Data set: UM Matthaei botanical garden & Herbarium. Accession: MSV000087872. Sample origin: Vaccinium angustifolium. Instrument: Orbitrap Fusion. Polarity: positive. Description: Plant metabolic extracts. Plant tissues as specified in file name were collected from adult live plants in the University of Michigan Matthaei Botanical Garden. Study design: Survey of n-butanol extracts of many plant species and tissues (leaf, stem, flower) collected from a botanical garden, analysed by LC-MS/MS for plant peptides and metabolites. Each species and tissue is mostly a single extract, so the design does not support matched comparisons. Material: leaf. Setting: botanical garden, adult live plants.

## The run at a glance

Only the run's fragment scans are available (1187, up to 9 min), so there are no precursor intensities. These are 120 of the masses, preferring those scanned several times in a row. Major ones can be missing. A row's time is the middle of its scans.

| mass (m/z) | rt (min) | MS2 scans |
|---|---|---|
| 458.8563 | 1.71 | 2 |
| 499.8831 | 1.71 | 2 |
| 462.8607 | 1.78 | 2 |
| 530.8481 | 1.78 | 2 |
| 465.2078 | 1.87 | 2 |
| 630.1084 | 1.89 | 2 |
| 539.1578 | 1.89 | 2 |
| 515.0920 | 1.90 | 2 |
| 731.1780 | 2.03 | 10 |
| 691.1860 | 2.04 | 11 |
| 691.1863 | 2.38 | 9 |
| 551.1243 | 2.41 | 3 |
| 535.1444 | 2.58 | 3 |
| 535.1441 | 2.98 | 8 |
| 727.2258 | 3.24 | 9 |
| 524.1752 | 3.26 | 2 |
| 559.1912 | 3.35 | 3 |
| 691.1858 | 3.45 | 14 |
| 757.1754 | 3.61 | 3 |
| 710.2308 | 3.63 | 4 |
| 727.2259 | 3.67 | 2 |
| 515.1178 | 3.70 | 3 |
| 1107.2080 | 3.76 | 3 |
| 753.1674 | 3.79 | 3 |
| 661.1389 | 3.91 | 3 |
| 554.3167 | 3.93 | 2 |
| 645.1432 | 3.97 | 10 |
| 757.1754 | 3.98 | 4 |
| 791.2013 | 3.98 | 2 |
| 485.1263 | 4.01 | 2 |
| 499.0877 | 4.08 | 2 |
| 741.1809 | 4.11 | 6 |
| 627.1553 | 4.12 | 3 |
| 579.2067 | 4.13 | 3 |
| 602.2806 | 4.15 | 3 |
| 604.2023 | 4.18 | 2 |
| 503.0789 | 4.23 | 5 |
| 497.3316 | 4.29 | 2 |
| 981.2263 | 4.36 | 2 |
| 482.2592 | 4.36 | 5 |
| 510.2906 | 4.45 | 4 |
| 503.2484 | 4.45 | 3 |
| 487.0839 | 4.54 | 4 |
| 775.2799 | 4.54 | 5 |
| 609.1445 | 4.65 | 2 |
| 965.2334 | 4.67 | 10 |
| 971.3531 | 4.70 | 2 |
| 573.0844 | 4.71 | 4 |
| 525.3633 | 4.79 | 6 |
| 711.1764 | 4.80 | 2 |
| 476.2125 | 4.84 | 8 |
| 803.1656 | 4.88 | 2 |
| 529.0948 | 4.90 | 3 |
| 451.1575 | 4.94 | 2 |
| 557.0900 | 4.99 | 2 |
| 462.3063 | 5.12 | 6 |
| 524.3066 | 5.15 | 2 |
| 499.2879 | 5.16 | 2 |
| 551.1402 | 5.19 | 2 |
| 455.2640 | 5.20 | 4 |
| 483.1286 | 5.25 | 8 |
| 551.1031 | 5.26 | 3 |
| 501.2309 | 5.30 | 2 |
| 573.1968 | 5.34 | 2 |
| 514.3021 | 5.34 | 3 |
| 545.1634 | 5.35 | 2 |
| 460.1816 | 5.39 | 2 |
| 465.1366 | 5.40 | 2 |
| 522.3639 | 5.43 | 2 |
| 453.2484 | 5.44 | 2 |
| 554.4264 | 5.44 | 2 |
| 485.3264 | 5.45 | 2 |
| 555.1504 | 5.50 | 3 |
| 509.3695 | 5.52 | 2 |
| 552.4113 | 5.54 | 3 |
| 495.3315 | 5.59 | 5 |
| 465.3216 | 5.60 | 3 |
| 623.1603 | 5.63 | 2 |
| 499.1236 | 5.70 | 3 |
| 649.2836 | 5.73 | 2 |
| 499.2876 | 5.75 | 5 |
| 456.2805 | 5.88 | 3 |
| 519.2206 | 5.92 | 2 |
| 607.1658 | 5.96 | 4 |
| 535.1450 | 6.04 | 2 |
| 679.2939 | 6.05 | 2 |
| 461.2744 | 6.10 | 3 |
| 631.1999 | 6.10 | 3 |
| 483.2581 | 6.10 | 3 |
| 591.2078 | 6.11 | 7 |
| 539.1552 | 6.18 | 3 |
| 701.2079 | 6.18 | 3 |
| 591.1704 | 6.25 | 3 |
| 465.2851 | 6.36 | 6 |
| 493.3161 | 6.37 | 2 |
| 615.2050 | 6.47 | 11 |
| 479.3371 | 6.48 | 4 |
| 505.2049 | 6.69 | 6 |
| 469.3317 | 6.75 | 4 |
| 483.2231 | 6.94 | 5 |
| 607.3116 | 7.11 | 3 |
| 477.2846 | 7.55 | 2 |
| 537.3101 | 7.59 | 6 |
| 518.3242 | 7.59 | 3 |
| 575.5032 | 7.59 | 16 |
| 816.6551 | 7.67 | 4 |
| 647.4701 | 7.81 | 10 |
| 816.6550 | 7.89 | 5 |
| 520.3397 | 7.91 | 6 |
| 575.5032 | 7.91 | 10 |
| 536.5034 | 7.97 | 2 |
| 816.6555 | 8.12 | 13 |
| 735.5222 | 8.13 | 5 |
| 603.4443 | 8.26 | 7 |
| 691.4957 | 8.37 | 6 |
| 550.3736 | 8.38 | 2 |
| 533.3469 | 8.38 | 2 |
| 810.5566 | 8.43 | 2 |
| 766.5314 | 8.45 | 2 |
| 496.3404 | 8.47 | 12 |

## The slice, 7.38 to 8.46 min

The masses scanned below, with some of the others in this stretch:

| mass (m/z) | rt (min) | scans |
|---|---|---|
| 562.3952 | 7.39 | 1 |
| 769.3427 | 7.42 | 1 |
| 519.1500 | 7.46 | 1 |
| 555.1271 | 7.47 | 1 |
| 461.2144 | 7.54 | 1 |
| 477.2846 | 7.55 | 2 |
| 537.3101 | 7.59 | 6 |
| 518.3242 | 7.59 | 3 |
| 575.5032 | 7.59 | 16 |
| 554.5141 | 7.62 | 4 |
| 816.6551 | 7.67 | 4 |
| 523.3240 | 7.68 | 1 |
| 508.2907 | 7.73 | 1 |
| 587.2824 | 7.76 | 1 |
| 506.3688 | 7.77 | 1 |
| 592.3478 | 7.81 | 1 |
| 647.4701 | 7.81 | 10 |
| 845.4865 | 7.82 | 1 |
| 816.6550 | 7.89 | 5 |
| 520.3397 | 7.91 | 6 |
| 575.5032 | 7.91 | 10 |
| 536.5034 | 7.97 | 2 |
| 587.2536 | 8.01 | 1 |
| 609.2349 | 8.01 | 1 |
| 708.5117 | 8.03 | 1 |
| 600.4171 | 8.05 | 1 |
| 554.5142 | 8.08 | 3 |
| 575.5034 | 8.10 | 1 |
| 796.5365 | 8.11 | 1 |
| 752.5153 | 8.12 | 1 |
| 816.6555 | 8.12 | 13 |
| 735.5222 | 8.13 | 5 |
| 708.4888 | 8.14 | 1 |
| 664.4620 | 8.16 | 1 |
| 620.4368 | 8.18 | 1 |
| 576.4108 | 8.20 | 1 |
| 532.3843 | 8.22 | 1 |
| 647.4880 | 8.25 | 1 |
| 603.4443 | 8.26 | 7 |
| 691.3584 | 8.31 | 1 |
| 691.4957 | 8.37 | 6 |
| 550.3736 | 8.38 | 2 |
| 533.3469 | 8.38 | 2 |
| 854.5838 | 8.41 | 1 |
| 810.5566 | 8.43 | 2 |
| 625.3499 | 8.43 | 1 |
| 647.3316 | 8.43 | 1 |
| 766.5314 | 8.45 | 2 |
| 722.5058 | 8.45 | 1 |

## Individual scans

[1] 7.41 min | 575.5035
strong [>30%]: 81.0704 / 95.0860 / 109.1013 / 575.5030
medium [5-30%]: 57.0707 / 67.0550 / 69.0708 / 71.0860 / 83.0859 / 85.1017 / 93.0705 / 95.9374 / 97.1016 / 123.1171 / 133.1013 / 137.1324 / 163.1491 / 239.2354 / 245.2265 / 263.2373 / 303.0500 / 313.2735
Likely formula C37H68O5 ([M+H-H2O]+, ion C37H67O4+). Confidence 0.91. Likely class: Glycerolipids.
Fragment ions: m/z 57.0707 C4H9+ | m/z 67.0550 C5H7+ | m/z 69.0708 C5H9+ | m/z 71.0860 C5H11+ | m/z 81.0704 C6H9+ | m/z 83.0859 C6H11+ | m/z 85.1017 C6H13+ | m/z 93.0705 C7H9+ | m/z 95.0860 C7H11+ | m/z 97.1016 C7H13+ | m/z 109.1013 C8H13+ | m/z 123.1171 C9H15+ | m/z 133.1013 C10H13+ | m/z 137.1324 C10H17+ | m/z 163.1491 C12H19+ | m/z 245.2265 C18H29+ | m/z 263.2373 C18H31O+ | m/z 313.2735 C19H37O3+ | m/z 575.5030 C37H67O4+ (precursor)

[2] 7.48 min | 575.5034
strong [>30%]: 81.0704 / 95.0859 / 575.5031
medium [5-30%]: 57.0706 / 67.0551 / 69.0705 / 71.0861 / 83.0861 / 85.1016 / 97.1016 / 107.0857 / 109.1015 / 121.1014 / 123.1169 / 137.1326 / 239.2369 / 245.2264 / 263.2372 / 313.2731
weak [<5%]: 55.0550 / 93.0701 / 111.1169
Likely formula C37H68O5 ([M+H-H2O]+, ion C37H67O4+). Confidence 0.93. Likely class: Glycerolipids.
Fragment ions: m/z 55.0550 C4H7+ | m/z 57.0706 C4H9+ | m/z 67.0551 C5H7+ | m/z 69.0705 C5H9+ | m/z 71.0861 C5H11+ | m/z 81.0704 C6H9+ | m/z 83.0861 C6H11+ | m/z 85.1016 C6H13+ | m/z 93.0701 C7H9+ | m/z 95.0859 C7H11+ | m/z 97.1016 C7H13+ | m/z 107.0857 C8H11+ | m/z 109.1015 C8H13+ | m/z 111.1169 C8H15+ | m/z 121.1014 C9H13+ | m/z 123.1169 C9H15+ | m/z 137.1326 C10H17+ | m/z 239.2369 C16H31O+ | m/z 245.2264 C18H29+ | m/z 263.2372 C18H31O+ | m/z 313.2731 C19H37O3+ | m/z 575.5031 C37H67O4+ (precursor)

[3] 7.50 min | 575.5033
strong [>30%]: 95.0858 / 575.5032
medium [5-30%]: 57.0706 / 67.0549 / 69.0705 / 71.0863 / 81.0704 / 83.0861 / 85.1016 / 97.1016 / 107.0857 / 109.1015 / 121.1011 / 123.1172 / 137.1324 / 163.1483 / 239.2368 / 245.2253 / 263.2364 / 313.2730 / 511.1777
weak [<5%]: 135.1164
The ion is C37H67O4+. Confidence 1.00. Likely class: Glycerolipids.
Fragment ions: m/z 57.0706 C4H9+ | m/z 67.0549 C5H7+ | m/z 69.0705 C5H9+ | m/z 71.0863 C5H11+ | m/z 81.0704 C6H9+ | m/z 83.0861 C6H11+ | m/z 85.1016 C6H13+ | m/z 95.0858 C7H11+ | m/z 97.1016 C7H13+ | m/z 107.0857 C8H11+ | m/z 109.1015 C8H13+ | m/z 121.1011 C9H13+ | m/z 123.1172 C9H15+ | m/z 135.1164 C10H15+ | m/z 137.1324 C10H17+ | m/z 163.1483 C12H19+ | m/z 239.2368 C16H31O+ | m/z 263.2364 C18H31O+ | m/z 313.2730 C19H37O3+ | m/z 575.5032 C37H67O4+ (precursor)

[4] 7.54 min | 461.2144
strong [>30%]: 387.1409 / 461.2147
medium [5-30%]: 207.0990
Tentative formulas, best first: C23H34NaO8+, score 0.36.

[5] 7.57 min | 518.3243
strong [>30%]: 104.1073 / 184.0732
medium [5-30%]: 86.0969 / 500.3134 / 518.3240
Fragments are those of a lysophosphatidylcholine. Mass fits LPC 18:3, C26H48NO7P, as [M+H]+.
Fragment ions: m/z 86.0969 C5H12N+ | m/z 104.1073 C5H14NO+ | m/z 184.0732 C5H15NO4P+ | m/z 500.3134 C26H47NO6P+ (loss of H2O) | m/z 518.3240 C26H49NO7P+ (precursor)

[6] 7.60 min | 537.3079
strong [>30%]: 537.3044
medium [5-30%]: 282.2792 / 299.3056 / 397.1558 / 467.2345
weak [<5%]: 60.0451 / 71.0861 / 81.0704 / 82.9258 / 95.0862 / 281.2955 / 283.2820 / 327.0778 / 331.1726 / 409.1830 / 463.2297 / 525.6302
Small ions: 95.0862 C7H11+, 81.0704 C6H9+, 71.0861 C5H11+, 60.0451 C2H6NO+.

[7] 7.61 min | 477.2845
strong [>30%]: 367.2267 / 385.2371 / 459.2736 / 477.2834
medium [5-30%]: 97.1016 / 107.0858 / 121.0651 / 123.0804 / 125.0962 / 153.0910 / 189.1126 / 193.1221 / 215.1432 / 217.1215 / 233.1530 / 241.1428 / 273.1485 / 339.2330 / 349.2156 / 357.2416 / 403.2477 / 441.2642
The ion is C27H41O7+. Confidence 0.99.
Fragment ions: m/z 97.1016 C7H13+ | m/z 107.0858 C8H11+ | m/z 121.0651 C8H9O+ | m/z 123.0804 C8H11O+ | m/z 125.0962 C8H13O+ | m/z 153.0910 C9H13O2+ | m/z 189.1126 C9H17O4+ | m/z 193.1221 C12H17O2+ | m/z 215.1432 C15H19O+ | m/z 233.1530 C15H21O2+ | m/z 241.1428 C13H21O4+ | m/z 273.1485 C17H21O3+ | m/z 339.2330 C23H31O2+ | m/z 349.2156 C24H29O2+ | m/z 357.2416 C23H33O3+ | m/z 367.2267 C24H31O3+ | m/z 385.2371 C24H33O4+ (loss of C3H8O3) | m/z 403.2477 C24H35O5+ (loss of C3H6O2) | m/z 441.2642 C27H37O5+ (loss of 2 H2O) | m/z 459.2736 C27H39O6+ (loss of H2O) | m/z 477.2834 C27H41O7+ (precursor)

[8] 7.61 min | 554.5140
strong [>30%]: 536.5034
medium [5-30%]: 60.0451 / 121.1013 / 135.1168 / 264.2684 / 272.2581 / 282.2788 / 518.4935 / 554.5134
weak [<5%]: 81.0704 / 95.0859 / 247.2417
Likely formula C34H67NO4 ([M+H]+, ion C34H68NO4+). Confidence 0.98. Likely class: Sphingolipids.
Fragment ions: m/z 60.0451 C2H6NO+ | m/z 81.0704 C6H9+ | m/z 95.0859 C7H11+ | m/z 121.1013 C9H13+ | m/z 135.1168 C10H15+ | m/z 247.2417 C18H31+ | m/z 264.2684 C18H34N+ | m/z 272.2581 C16H34NO2+ | m/z 282.2788 C18H36NO+ | m/z 518.4935 C34H64NO2+ (loss of 2 H2O) | m/z 536.5034 C34H66NO3+ (loss of H2O) | m/z 554.5134 C34H68NO4+ (precursor)

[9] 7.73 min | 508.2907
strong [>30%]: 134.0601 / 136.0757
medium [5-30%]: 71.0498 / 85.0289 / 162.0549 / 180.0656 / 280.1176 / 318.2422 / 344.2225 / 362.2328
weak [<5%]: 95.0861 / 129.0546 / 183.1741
Likely formula C27H41NO8 ([M+H]+, ion C27H42NO8+). Confidence 0.93.
Ranked candidates for C27H41NO8 [M+H]+: CCCCCCCCCCCC(=O)NC(=Cc1ccc(OC2OC(C)C(O)C(O)C2O)cc1)C(=O)O (in silico), p=0.19 | something else, p=0.81
Fragment ions: m/z 71.0498 C4H7O+ | m/z 85.0289 C4H5O2+ | m/z 95.0861 C7H11+ | m/z 129.0546 C6H9O3+ | m/z 134.0601 C8H8NO+ | m/z 136.0757 C8H10NO+ | m/z 162.0549 C9H8NO2+ | m/z 180.0656 C9H10NO3+ | m/z 183.1741 C12H23O+ | m/z 280.1176 C14H18NO5+ | m/z 318.2422 C20H32NO2+ | m/z 344.2225 C21H30NO3+ | m/z 362.2328 C21H32NO4+

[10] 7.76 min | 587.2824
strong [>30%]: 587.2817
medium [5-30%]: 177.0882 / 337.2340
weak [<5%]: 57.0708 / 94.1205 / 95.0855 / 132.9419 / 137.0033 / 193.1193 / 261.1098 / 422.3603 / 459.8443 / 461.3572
Ion formula probably C30H44NaO10+. Confidence 0.83.
Fragment ions: m/z 57.0708 C4H9+ | m/z 95.0855 C7H11+ | m/z 177.0882 C9H14NaO2+ | m/z 193.1193 C10H18NaO2+ | m/z 261.1098 C13H18NaO4+ | m/z 337.2340 C18H34NaO4+ | m/z 587.2817 C30H44NaO10+ (precursor)

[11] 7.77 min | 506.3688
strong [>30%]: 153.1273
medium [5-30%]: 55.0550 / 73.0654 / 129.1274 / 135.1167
Tentative formulas, best first: C26H52NO8+, score 0.84. Under C26H52NO8+: peaks explained: 153.1273 C10H17O+, 135.1167 C10H15+, 129.1274 C8H17O+, 73.0654 C4H9O+, 55.0550 C4H7+.

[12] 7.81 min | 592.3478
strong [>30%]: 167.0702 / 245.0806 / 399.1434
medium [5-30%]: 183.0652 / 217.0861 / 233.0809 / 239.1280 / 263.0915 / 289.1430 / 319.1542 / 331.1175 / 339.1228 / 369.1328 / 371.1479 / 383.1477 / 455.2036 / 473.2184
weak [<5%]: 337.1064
Ion formula probably C32H50NO9+. Confidence 0.68.
Fragment ions: m/z 167.0702 C9H11O3+ | m/z 183.0652 C9H11O4+ | m/z 217.0861 C13H13O3+ | m/z 233.0809 C13H13O4+ | m/z 239.1280 C13H19O4+ | m/z 245.0806 C14H13O4+ | m/z 263.0915 C14H15O5+ | m/z 289.1430 C17H21O4+ | m/z 319.1542 C18H23O5+ | m/z 331.1175 C18H19O6+

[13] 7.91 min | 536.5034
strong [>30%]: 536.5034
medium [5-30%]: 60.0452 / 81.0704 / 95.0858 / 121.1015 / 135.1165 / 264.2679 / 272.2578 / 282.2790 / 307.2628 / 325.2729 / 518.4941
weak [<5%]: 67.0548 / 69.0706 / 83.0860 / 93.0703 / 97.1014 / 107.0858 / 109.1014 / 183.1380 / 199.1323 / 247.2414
ceramide; Cer 18:1;O2/16:1; C34H65NO3; [M+H]+. Double-bond positions are not determined.
Fragment ions: m/z 60.0452 C2H6NO+ | m/z 67.0548 C5H7+ | m/z 69.0706 C5H9+ | m/z 81.0704 C6H9+ | m/z 83.0860 C6H11+ | m/z 93.0703 C7H9+ | m/z 95.0858 C7H11+ | m/z 97.1014 C7H13+ | m/z 107.0858 C8H11+ | m/z 109.1014 C8H13+ | m/z 121.1015 C9H13+ | m/z 135.1165 C10H15+ | m/z 183.1380 C11H19O2+ | m/z 199.1323 C11H19O3+ | m/z 247.2414 C18H31+ | m/z 264.2679 C18H34N+ | m/z 272.2578 C16H34NO2+ | m/z 282.2790 C18H36NO+ | m/z 307.2628 C20H35O2+ | m/z 325.2729 C20H37O3+ | m/z 518.4941 C34H64NO2+ (loss of H2O) | m/z 536.5034 C34H66NO3+ (precursor)

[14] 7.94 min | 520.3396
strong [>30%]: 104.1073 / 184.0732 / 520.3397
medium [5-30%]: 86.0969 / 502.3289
Lipid: LPC 18:2 (C26H50NO7P, [M+H]+).
Fragment ions: m/z 86.0969 C5H12N+ | m/z 104.1073 C5H14NO+ | m/z 184.0732 C5H15NO4P+ | m/z 502.3289 C26H49NO6P+ (loss of H2O) | m/z 520.3397 C26H51NO7P+ (precursor)

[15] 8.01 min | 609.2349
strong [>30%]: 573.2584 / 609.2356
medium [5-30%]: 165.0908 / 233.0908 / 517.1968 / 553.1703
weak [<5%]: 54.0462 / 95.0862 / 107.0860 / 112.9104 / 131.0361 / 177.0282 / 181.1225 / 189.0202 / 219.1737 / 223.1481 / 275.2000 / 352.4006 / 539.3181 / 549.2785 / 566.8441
Losses from the precursor: HCl to 573.2584. Small ions: 107.0860 C8H11+, 95.0862 C7H11+.

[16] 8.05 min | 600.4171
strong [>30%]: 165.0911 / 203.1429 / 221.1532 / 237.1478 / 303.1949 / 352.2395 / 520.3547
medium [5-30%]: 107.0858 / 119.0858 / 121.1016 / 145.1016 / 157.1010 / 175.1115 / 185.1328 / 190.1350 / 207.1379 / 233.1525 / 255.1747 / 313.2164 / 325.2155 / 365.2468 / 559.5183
Small ions: 157.1010 C12H13+, 145.1016 C11H13+, 121.1016 C9H13+, 119.0858 C9H11+, 107.0858 C8H11+. Tentative formulas, best first: C36H59NO4P+, score 0.17.

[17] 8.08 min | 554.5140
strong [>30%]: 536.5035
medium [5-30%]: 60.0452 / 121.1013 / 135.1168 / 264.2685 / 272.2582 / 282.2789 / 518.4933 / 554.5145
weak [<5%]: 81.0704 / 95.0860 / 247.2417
Likely formula C34H67NO4 ([M+H]+, ion C34H68NO4+). Confidence 0.98. Likely class: Sphingolipids.
Fragment ions: m/z 60.0452 C2H6NO+ | m/z 81.0704 C6H9+ | m/z 95.0860 C7H11+ | m/z 121.1013 C9H13+ | m/z 135.1168 C10H15+ | m/z 247.2417 C18H31+ | m/z 264.2685 C18H34N+ | m/z 272.2582 C16H34NO2+ | m/z 282.2789 C18H36NO+ | m/z 518.4933 C34H64NO2+ (loss of 2 H2O) | m/z 536.5035 C34H66NO3+ (loss of H2O) | m/z 554.5145 C34H68NO4+ (precursor)

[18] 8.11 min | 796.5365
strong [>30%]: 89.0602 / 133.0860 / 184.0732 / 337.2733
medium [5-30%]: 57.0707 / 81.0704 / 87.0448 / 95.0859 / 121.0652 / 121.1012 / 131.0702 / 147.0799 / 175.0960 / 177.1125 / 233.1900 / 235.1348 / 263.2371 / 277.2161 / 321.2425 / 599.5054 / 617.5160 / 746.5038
Small ions: 121.1012 C9H13+, 121.0652 C8H9O+, 95.0859 C7H11+, 89.0602 C4H9O2+, 87.0448 C4H7O2+, 81.0704 C6H9+, 57.0707 C4H9+. Commonly read as 89.0602 (polyethylene glycol unit), though other structures fit.

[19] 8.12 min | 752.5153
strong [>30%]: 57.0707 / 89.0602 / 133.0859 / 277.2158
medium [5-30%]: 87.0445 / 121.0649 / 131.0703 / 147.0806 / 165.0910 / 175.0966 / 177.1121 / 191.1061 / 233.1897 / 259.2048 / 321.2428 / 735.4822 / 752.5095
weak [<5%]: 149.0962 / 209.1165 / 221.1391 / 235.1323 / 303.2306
[M+NH4]+ of C38H70O13, probably CC(C)(C)CC(C)(C)c1ccc(OCCOCCOCCOCCOCCOCCOCCOCCOCCOCCOCCOCCO)cc1. Confidence 0.73. Likely class: Benzene and substituted derivatives.
Ranked candidates for C38H70O13 [M+NH4]+: CC(C)(C)CC(C)(C)c1ccc(OCCOCCOCCOCCOCCOCCOCCOCCOCCOCCOCCOCCO)cc1, p=0.73 | CCCCCCCCc1ccc(OCCOCCOCCOCCOCCOCCOCCOCCOCCOCCOCCOCCO)cc1, p=0.04 | something else, p=0.23
Fragment ions: m/z 57.0707 C4H9+ | m/z 87.0445 C4H7O2+ | m/z 89.0602 C4H9O2+ | m/z 121.0649 C8H9O+ | m/z 131.0703 C6H11O3+ | m/z 133.0859 C6H13O3+ | m/z 147.0806 C10H11O+ | m/z 149.0962 C10H13O+ | m/z 165.0910 C10H13O2+ | m/z 175.0966 C8H15O4+ | m/z 177.1121 C8H17O4+ | m/z 191.1061 C12H15O2+ | m/z 209.1165 C12H17O3+ | m/z 221.1391 C10H21O5+ | m/z 233.1897 C16H25O+ | m/z 235.1323 C14H19O3+ | m/z 259.2048 C18H27O+ | m/z 277.2158 C18H29O2+ | m/z 321.2428 C20H33O3+ | m/z 752.5095 C38H74NO13+ (precursor)

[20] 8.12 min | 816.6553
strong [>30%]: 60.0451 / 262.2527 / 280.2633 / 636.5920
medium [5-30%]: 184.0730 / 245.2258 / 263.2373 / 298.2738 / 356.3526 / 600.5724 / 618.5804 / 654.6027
A weak lead: HexCer 40:1;O4, C46H89NO10, [M+H]+. Confidence 0.67.
Fragment ions: m/z 60.0451 C2H6NO+ | m/z 245.2258 C18H29+ | m/z 262.2527 C18H32N+ | m/z 263.2373 C18H31O+ | m/z 280.2633 C18H34NO+ | m/z 298.2738 C18H36NO2+ | m/z 356.3526 C22H46NO2+ | m/z 618.5804 C40H76NO3+ | m/z 636.5920 C40H78NO4+ | m/z 654.6027 C40H80NO5+

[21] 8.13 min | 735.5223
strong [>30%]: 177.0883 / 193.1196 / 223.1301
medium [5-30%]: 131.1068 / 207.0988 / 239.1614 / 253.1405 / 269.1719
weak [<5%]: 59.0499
Tentative formulas, best first: C37H76NaO12+, score 0.23.

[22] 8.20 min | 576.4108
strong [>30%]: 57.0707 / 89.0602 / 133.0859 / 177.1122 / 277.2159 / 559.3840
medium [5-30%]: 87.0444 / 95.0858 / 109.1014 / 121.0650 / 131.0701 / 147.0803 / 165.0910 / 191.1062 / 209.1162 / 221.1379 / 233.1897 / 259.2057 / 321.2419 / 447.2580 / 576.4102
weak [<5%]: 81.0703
Tentatively Anapoe-X-114, CC(C)(C)CC(C)(C)c1ccc(OCCOCCOCCOCCOCCOCCOCCOCCO)cc1 (C30H54O9, [M+NH4]+). Confidence 0.54.
Ranked candidates for C30H54O9 [M+NH4]+: Anapoe-X-114, CC(C)(C)CC(C)(C)c1ccc(OCCOCCOCCOCCOCCOCCOCCOCCO)cc1, p=0.54 | CCCCCCCCc1ccc(OCCOCCOCCOCCOCCOCCOCCOCCO)cc1, p=0.11 | something else, p=0.35
Fragment ions: m/z 57.0707 C4H9+ | m/z 81.0703 C6H9+ | m/z 87.0444 C4H7O2+ | m/z 89.0602 C4H9O2+ | m/z 95.0858 C7H11+ | m/z 109.1014 C8H13+ | m/z 121.0650 C8H9O+ | m/z 131.0701 C6H11O3+ | m/z 133.0859 C6H13O3+ | m/z 147.0803 C10H11O+ | m/z 165.0910 C10H13O2+ | m/z 177.1122 C8H17O4+ | m/z 191.1062 C12H15O2+ | m/z 221.1379 C10H21O5+ | m/z 233.1897 C16H25O+ | m/z 259.2057 C18H27O+ | m/z 277.2159 C18H29O2+ | m/z 447.2580 C22H39O9+ | m/z 559.3840 C30H55O9+ (loss of NH3) | m/z 576.4102 C30H58NO9+ (precursor)

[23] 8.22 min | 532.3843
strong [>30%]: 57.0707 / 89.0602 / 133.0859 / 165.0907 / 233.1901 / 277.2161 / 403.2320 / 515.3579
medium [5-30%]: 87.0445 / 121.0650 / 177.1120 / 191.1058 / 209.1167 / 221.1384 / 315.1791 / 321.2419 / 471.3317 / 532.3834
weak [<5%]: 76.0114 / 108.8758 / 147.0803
[M+NH4]+ of C28H50O8, probably CC(C)(C)CC(C)(C)c1ccc(OCCOCCOCCOCCOCCOCCOCCO)cc1. Confidence 0.79. Likely class: Benzene and substituted derivatives.
Ranked candidates for C28H50O8 [M+NH4]+: CC(C)(C)CC(C)(C)c1ccc(OCCOCCOCCOCCOCCOCCOCCO)cc1, p=0.79 | something else, p=0.21
Fragment ions: m/z 57.0707 C4H9+ | m/z 87.0445 C4H7O2+ | m/z 121.0650 C8H9O+ | m/z 147.0803 C10H11O+ | m/z 165.0907 C10H13O2+ | m/z 209.1167 C12H17O3+ | m/z 233.1901 C16H25O+ | m/z 277.2161 C18H29O2+ | m/z 403.2320 C20H35O8+ | m/z 471.3317 C26H47O7+ (loss of C2H7NO) | m/z 515.3579 C28H51O8+ (loss of NH3) | m/z 532.3834 C28H54NO8+ (precursor)

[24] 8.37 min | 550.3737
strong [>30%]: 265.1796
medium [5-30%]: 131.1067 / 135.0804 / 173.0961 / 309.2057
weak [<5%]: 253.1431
Tentatively CCCCOCCOCC(O)COc1ccc(C(C)(C)c2ccc(OCC(O)COCCCC)cc2)cc1 (C31H48O7, [M+NH4]+). Confidence 0.65. Likely class: Benzene and substituted derivatives.
Ranked candidates for C31H48O7 [M+NH4]+: CCCCOCCOCC(O)COc1ccc(C(C)(C)c2ccc(OCC(O)COCCCC)cc2)cc1, p=0.65 | CC(C)COCCOCC(O)COc1ccc(C(C)(C)c2ccc(OCC(O)COCC(C)C)cc2)cc1 (in silico), p=0.03 | something else, p=0.32
Fragment ions: m/z 131.1067 C7H15O2+ | m/z 135.0804 C9H11O+ | m/z 173.0961 C12H13O+ | m/z 253.1431 C14H21O4+ | m/z 265.1796 C16H25O3+ | m/z 309.2057 C18H29O4+

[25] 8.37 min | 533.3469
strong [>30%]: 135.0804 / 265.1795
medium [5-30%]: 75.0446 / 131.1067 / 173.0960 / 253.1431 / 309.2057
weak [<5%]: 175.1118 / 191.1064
Comes out with scan 24, and together they fit one molecule, C31H48O7, as [M+NH4]+ there and [M+H]+ here. [M+H]+ of C31H48O7, probably CCCCOCCOCC(O)COc1ccc(C(C)(C)c2ccc(OCC(O)COCCCC)cc2)cc1. Confidence 0.74. Likely class: Benzene and substituted derivatives.
Ranked candidates for C31H48O7 [M+H]+: CCCCOCCOCC(O)COc1ccc(C(C)(C)c2ccc(OCC(O)COCCCC)cc2)cc1, p=0.74 | something else, p=0.26
Fragment ions: m/z 75.0446 C3H7O2+ | m/z 131.1067 C7H15O2+ | m/z 135.0804 C9H11O+ | m/z 173.0960 C12H13O+ | m/z 175.1118 C12H15O+ | m/z 191.1064 C12H15O2+ | m/z 253.1431 C14H21O4+ | m/z 265.1795 C16H25O3+ | m/z 309.2057 C18H29O4+

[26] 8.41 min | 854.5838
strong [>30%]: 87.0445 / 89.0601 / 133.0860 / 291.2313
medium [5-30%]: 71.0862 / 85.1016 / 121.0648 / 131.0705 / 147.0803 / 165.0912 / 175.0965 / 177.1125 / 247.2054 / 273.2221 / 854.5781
[M+NH4]+ of C43H80O15; a weak lead is CCCCCCCCCc1ccc(OCCOCCOCCOCCOCCOCCOCCOCCOCCOCCOCCOCCOCCOCCO)cc1 or something close to it. Confidence 0.52.
Ranked candidates for C43H80O15 [M+NH4]+: CCCCCCCCCc1ccc(OCCOCCOCCOCCOCCOCCOCCOCCOCCOCCOCCOCCOCCOCCO)cc1, p=0.33 | CCC(C)CCC(CC)c1ccc(OCCOCCOCCOCCOCCOCCOCCOCCOCCOCCOCCOCCOCCOCCO)cc1, p=0.06 | CCCCCCC(C)(C)c1ccc(OCCOCCOCCOCCOCCOCCOCCOCCOCCOCCOCCOCCOCCOCCO)cc1, p=0.04 | something else, p=0.57
Fragment ions: m/z 71.0862 C5H11+ | m/z 85.1016 C6H13+ | m/z 87.0445 C4H7O2+ | m/z 89.0601 C4H9O2+ | m/z 121.0648 C8H9O+ | m/z 131.0705 C6H11O3+ | m/z 133.0860 C6H13O3+ | m/z 147.0803 C10H11O+ | m/z 165.0912 C10H13O2+ | m/z 175.0965 C8H15O4+ | m/z 177.1125 C8H17O4+ | m/z 247.2054 C17H27O+ | m/z 273.2221 C19H29O+ | m/z 291.2313 C19H31O2+ | m/z 854.5781 C43H84NO15+ (precursor)

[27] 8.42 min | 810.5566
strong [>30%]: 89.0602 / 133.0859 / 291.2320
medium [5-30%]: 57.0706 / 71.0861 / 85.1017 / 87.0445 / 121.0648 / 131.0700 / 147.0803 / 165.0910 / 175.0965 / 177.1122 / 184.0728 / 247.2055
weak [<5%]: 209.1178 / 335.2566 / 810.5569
[M+NH4]+ of C41H76O14; a weak lead is CCCCCCCCCc1ccc(OCCOCCOCCOCCOCCOCCOCCOCCOCCOCCOCCOCCOCCO)cc1 or something close to it. Confidence 0.52.
Ranked candidates for C41H76O14 [M+NH4]+: CCCCCCCCCc1ccc(OCCOCCOCCOCCOCCOCCOCCOCCOCCOCCOCCOCCOCCO)cc1, p=0.23 | CCCCCCC(C)(C)c1ccc(OCCOCCOCCOCCOCCOCCOCCOCCOCCOCCOCCOCCOCCO)cc1, p=0.05 | CCC(C)CCC(CC)c1ccc(OCCOCCOCCOCCOCCOCCOCCOCCOCCOCCOCCOCCOCCO)cc1, p=0.05 | CCCCCC(C)(CC)c1ccc(OCCOCCOCCOCCOCCOCCOCCOCCOCCOCCOCCOCCOCCO)cc1, p=0.03 | something else, p=0.64
Fragment ions: m/z 57.0706 C4H9+ | m/z 71.0861 C5H11+ | m/z 85.1017 C6H13+ | m/z 87.0445 C4H7O2+ | m/z 89.0602 C4H9O2+ | m/z 121.0648 C8H9O+ | m/z 131.0700 C6H11O3+ | m/z 133.0859 C6H13O3+ | m/z 147.0803 C10H11O+ | m/z 165.0910 C10H13O2+ | m/z 175.0965 C8H15O4+ | m/z 177.1122 C8H17O4+ | m/z 209.1178 C12H17O3+ | m/z 247.2055 C17H27O+ | m/z 291.2320 C19H31O2+ | m/z 810.5569 C41H80NO14+ (precursor)

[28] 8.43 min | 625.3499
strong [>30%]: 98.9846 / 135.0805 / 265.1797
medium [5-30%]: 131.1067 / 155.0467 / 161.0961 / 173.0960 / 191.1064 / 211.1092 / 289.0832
Ion formula probably C33H54O9P+. Confidence 0.72.
Fragment ions: m/z 98.9846 H4O4P+ | m/z 131.1067 C7H15O2+ | m/z 135.0805 C9H11O+ | m/z 155.0467 C4H12O4P+ | m/z 161.0961 C11H13O+ | m/z 173.0960 C12H13O+ | m/z 191.1064 C12H15O2+ | m/z 211.1092 C8H20O4P+ | m/z 265.1797 C16H25O3+ | m/z 289.0832 C12H18O6P+

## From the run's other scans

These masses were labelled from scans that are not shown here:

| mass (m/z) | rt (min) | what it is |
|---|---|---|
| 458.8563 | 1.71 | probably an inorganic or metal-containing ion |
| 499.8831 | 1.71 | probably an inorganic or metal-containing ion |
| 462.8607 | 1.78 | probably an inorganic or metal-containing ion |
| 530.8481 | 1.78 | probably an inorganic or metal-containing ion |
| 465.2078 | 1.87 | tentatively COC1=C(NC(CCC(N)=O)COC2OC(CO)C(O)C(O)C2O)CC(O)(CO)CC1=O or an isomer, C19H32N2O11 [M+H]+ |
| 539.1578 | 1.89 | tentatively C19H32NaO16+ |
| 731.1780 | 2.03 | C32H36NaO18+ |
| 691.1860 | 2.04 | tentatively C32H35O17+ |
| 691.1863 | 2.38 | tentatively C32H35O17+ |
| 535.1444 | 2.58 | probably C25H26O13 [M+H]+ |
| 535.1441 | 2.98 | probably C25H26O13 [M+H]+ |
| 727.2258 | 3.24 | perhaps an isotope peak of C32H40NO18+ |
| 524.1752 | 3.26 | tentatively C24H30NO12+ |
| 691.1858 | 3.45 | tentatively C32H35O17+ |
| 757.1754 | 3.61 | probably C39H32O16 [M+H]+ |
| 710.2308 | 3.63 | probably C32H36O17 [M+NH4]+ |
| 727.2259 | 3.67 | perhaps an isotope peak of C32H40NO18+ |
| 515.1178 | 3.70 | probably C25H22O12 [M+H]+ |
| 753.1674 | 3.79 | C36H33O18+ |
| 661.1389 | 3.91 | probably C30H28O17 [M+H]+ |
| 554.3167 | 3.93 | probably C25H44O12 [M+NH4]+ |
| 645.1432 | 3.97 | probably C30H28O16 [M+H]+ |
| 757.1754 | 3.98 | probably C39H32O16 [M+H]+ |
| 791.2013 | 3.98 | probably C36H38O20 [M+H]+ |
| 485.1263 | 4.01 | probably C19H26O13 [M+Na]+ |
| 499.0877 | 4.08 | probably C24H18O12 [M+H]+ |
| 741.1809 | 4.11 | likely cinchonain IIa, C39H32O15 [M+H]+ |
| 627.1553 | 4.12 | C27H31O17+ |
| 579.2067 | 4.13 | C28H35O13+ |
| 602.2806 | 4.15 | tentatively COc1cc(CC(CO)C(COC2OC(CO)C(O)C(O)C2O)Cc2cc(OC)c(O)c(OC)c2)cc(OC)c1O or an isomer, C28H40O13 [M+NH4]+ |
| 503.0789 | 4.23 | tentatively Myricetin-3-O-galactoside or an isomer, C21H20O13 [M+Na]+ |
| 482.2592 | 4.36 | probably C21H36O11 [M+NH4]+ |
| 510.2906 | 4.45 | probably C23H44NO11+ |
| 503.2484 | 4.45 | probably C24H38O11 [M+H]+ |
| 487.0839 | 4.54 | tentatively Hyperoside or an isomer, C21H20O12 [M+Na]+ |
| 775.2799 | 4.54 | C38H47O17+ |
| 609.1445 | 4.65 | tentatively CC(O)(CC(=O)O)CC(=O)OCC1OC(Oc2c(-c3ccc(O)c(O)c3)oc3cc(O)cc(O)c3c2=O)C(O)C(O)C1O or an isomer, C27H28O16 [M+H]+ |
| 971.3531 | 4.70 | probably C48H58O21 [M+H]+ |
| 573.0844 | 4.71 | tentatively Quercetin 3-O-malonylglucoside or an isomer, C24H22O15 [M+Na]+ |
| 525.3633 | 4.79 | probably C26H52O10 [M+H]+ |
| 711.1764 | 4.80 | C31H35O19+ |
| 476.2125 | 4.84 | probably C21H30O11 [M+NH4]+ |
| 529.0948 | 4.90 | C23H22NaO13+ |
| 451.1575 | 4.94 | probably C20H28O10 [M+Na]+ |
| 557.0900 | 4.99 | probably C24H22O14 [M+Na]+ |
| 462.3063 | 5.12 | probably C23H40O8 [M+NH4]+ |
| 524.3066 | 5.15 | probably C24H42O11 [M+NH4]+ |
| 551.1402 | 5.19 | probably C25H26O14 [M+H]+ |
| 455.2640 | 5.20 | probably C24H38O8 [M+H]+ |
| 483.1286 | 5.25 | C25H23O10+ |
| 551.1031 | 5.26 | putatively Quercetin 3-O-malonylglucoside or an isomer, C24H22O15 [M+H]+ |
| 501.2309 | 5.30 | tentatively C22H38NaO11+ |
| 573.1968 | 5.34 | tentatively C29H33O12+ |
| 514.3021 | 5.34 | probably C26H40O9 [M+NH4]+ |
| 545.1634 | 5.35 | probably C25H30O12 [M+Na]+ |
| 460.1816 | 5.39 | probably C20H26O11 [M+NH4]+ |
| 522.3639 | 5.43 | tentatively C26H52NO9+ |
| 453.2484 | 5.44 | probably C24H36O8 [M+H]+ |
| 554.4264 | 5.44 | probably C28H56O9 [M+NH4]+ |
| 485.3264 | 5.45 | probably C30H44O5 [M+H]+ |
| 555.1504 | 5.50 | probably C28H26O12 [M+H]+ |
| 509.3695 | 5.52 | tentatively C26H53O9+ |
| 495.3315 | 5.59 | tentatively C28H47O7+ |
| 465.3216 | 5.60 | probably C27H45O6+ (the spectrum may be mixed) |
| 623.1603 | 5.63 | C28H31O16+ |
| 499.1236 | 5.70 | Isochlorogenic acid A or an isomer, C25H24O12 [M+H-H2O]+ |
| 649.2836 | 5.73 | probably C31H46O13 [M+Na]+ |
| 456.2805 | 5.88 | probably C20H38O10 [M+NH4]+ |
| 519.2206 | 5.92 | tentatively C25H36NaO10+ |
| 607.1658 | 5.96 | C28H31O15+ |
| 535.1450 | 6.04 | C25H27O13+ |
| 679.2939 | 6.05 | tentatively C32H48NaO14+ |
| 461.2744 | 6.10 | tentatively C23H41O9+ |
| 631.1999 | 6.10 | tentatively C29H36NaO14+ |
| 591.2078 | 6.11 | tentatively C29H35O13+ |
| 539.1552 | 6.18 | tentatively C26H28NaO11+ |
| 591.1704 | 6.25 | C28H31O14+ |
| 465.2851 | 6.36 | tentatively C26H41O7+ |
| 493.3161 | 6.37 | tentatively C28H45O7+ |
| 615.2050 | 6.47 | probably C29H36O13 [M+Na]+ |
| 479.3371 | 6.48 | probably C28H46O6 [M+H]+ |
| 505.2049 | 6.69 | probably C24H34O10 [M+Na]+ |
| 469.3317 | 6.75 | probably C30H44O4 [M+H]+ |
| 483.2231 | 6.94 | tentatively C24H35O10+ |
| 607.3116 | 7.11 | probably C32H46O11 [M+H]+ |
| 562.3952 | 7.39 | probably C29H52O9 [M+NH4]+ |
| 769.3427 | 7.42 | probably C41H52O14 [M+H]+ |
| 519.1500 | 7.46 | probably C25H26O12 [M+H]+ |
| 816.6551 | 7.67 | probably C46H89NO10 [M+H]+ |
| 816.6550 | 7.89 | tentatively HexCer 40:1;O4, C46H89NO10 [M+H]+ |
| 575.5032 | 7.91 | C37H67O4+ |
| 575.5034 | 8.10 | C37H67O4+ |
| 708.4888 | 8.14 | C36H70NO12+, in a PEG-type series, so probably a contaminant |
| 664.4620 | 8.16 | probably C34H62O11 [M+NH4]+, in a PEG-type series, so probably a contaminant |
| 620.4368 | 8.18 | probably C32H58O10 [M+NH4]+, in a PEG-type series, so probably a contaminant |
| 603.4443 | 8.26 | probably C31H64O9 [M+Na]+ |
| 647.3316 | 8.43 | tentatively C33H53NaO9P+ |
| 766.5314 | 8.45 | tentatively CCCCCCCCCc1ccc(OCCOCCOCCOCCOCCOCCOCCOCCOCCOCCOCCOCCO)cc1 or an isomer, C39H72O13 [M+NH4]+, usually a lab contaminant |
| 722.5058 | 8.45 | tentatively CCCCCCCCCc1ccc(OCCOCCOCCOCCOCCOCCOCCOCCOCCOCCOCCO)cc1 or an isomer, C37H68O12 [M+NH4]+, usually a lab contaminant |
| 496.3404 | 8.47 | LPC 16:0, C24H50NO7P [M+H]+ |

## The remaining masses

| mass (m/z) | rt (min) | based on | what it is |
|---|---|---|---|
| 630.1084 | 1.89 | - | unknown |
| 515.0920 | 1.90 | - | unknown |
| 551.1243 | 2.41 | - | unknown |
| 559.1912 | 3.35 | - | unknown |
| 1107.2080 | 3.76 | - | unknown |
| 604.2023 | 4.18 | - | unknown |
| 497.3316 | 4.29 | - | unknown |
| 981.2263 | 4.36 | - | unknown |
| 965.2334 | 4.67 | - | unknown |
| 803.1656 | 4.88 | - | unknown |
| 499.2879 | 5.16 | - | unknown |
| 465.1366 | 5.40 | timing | probably [M+Na]+ of the molecule that gives 460.1816 (C20H26O11) |
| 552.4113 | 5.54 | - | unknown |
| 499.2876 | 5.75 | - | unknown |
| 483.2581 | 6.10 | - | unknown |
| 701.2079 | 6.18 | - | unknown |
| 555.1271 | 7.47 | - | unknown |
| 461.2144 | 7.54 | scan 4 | unknown |
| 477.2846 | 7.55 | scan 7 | C27H41O7+ |
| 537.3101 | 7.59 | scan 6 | unknown |
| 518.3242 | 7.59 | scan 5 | LPC 18:3, C26H48NO7P [M+H]+ |
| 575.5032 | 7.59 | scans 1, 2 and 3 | probably C37H68O5 [M+H-H2O]+ |
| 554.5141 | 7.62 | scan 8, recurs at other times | probably C34H67NO4 [M+H]+ (perhaps background, or a peak's tail) |
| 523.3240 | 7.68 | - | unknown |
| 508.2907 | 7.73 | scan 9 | probably C27H41NO8 [M+H]+ |
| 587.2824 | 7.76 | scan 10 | tentatively C30H44NaO10+ |
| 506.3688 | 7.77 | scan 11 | unknown |
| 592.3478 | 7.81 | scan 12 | tentatively C32H50NO9+ |
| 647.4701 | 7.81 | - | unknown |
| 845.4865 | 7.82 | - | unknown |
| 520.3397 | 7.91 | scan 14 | LPC 18:2, C26H50NO7P [M+H]+ |
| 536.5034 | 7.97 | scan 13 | Cer 18:1;O2/16:1, C34H65NO3 [M+H]+ |
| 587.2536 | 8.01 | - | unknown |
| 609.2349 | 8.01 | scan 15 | unknown |
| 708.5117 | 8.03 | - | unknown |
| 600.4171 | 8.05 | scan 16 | unknown |
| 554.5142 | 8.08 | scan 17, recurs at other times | probably C34H67NO4 [M+H]+ (perhaps background, or a peak's tail) |
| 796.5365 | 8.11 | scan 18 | unknown |
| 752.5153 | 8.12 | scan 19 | likely CC(C)(C)CC(C)(C)c1ccc(OCCOCCOCCOCCOCCOCCOCCOCCOCCOCCOCCOCCO)cc1, C38H70O13 [M+NH4]+, usually a lab contaminant |
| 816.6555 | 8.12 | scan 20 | tentatively HexCer 40:1;O4, C46H89NO10 [M+H]+ |
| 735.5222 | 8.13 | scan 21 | unknown |
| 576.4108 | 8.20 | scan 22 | tentatively Anapoe-X-114, C30H54O9 [M+NH4]+, usually a lab contaminant |
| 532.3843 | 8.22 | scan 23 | likely CC(C)(C)CC(C)(C)c1ccc(OCCOCCOCCOCCOCCOCCOCCO)cc1, C28H50O8 [M+NH4]+, usually a lab contaminant |
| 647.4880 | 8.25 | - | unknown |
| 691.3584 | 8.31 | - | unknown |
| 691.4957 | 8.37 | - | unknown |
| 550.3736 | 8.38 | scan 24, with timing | probably [M+NH4]+ of the molecule that gives 533.3469 (C31H48O7), usually a lab contaminant |
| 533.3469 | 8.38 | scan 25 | likely CCCCOCCOCC(O)COc1ccc(C(C)(C)c2ccc(OCC(O)COCCCC)cc2)cc1, C31H48O7 [M+H]+, usually a lab contaminant |
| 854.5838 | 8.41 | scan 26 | tentatively CCCCCCCCCc1ccc(OCCOCCOCCOCCOCCOCCOCCOCCOCCOCCOCCOCCOCCOCCO)cc1 or an isomer, C43H80O15 [M+NH4]+, usually a lab contaminant |
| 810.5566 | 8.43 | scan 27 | tentatively CCCCCCCCCc1ccc(OCCOCCOCCOCCOCCOCCOCCOCCOCCOCCOCCOCCOCCO)cc1 or an isomer, C41H76O14 [M+NH4]+, usually a lab contaminant |
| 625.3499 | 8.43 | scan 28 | tentatively C33H54O9P+ |

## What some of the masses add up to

- At 5.39 min, 2 masses probably come from one molecule, C20H26O11: 460.1816 [M+NH4]+ and 465.1366 [M+Na]+.
- At 8.38 min, 2 masses probably come from one molecule, likely CCCCOCCOCC(O)COc1ccc(C(C)(C)c2ccc(OCC(O)COCCCC)cc2)cc1 (C31H48O7), usually a lab contaminant: 533.3469 [M+H]+ and 550.3736 [M+NH4]+.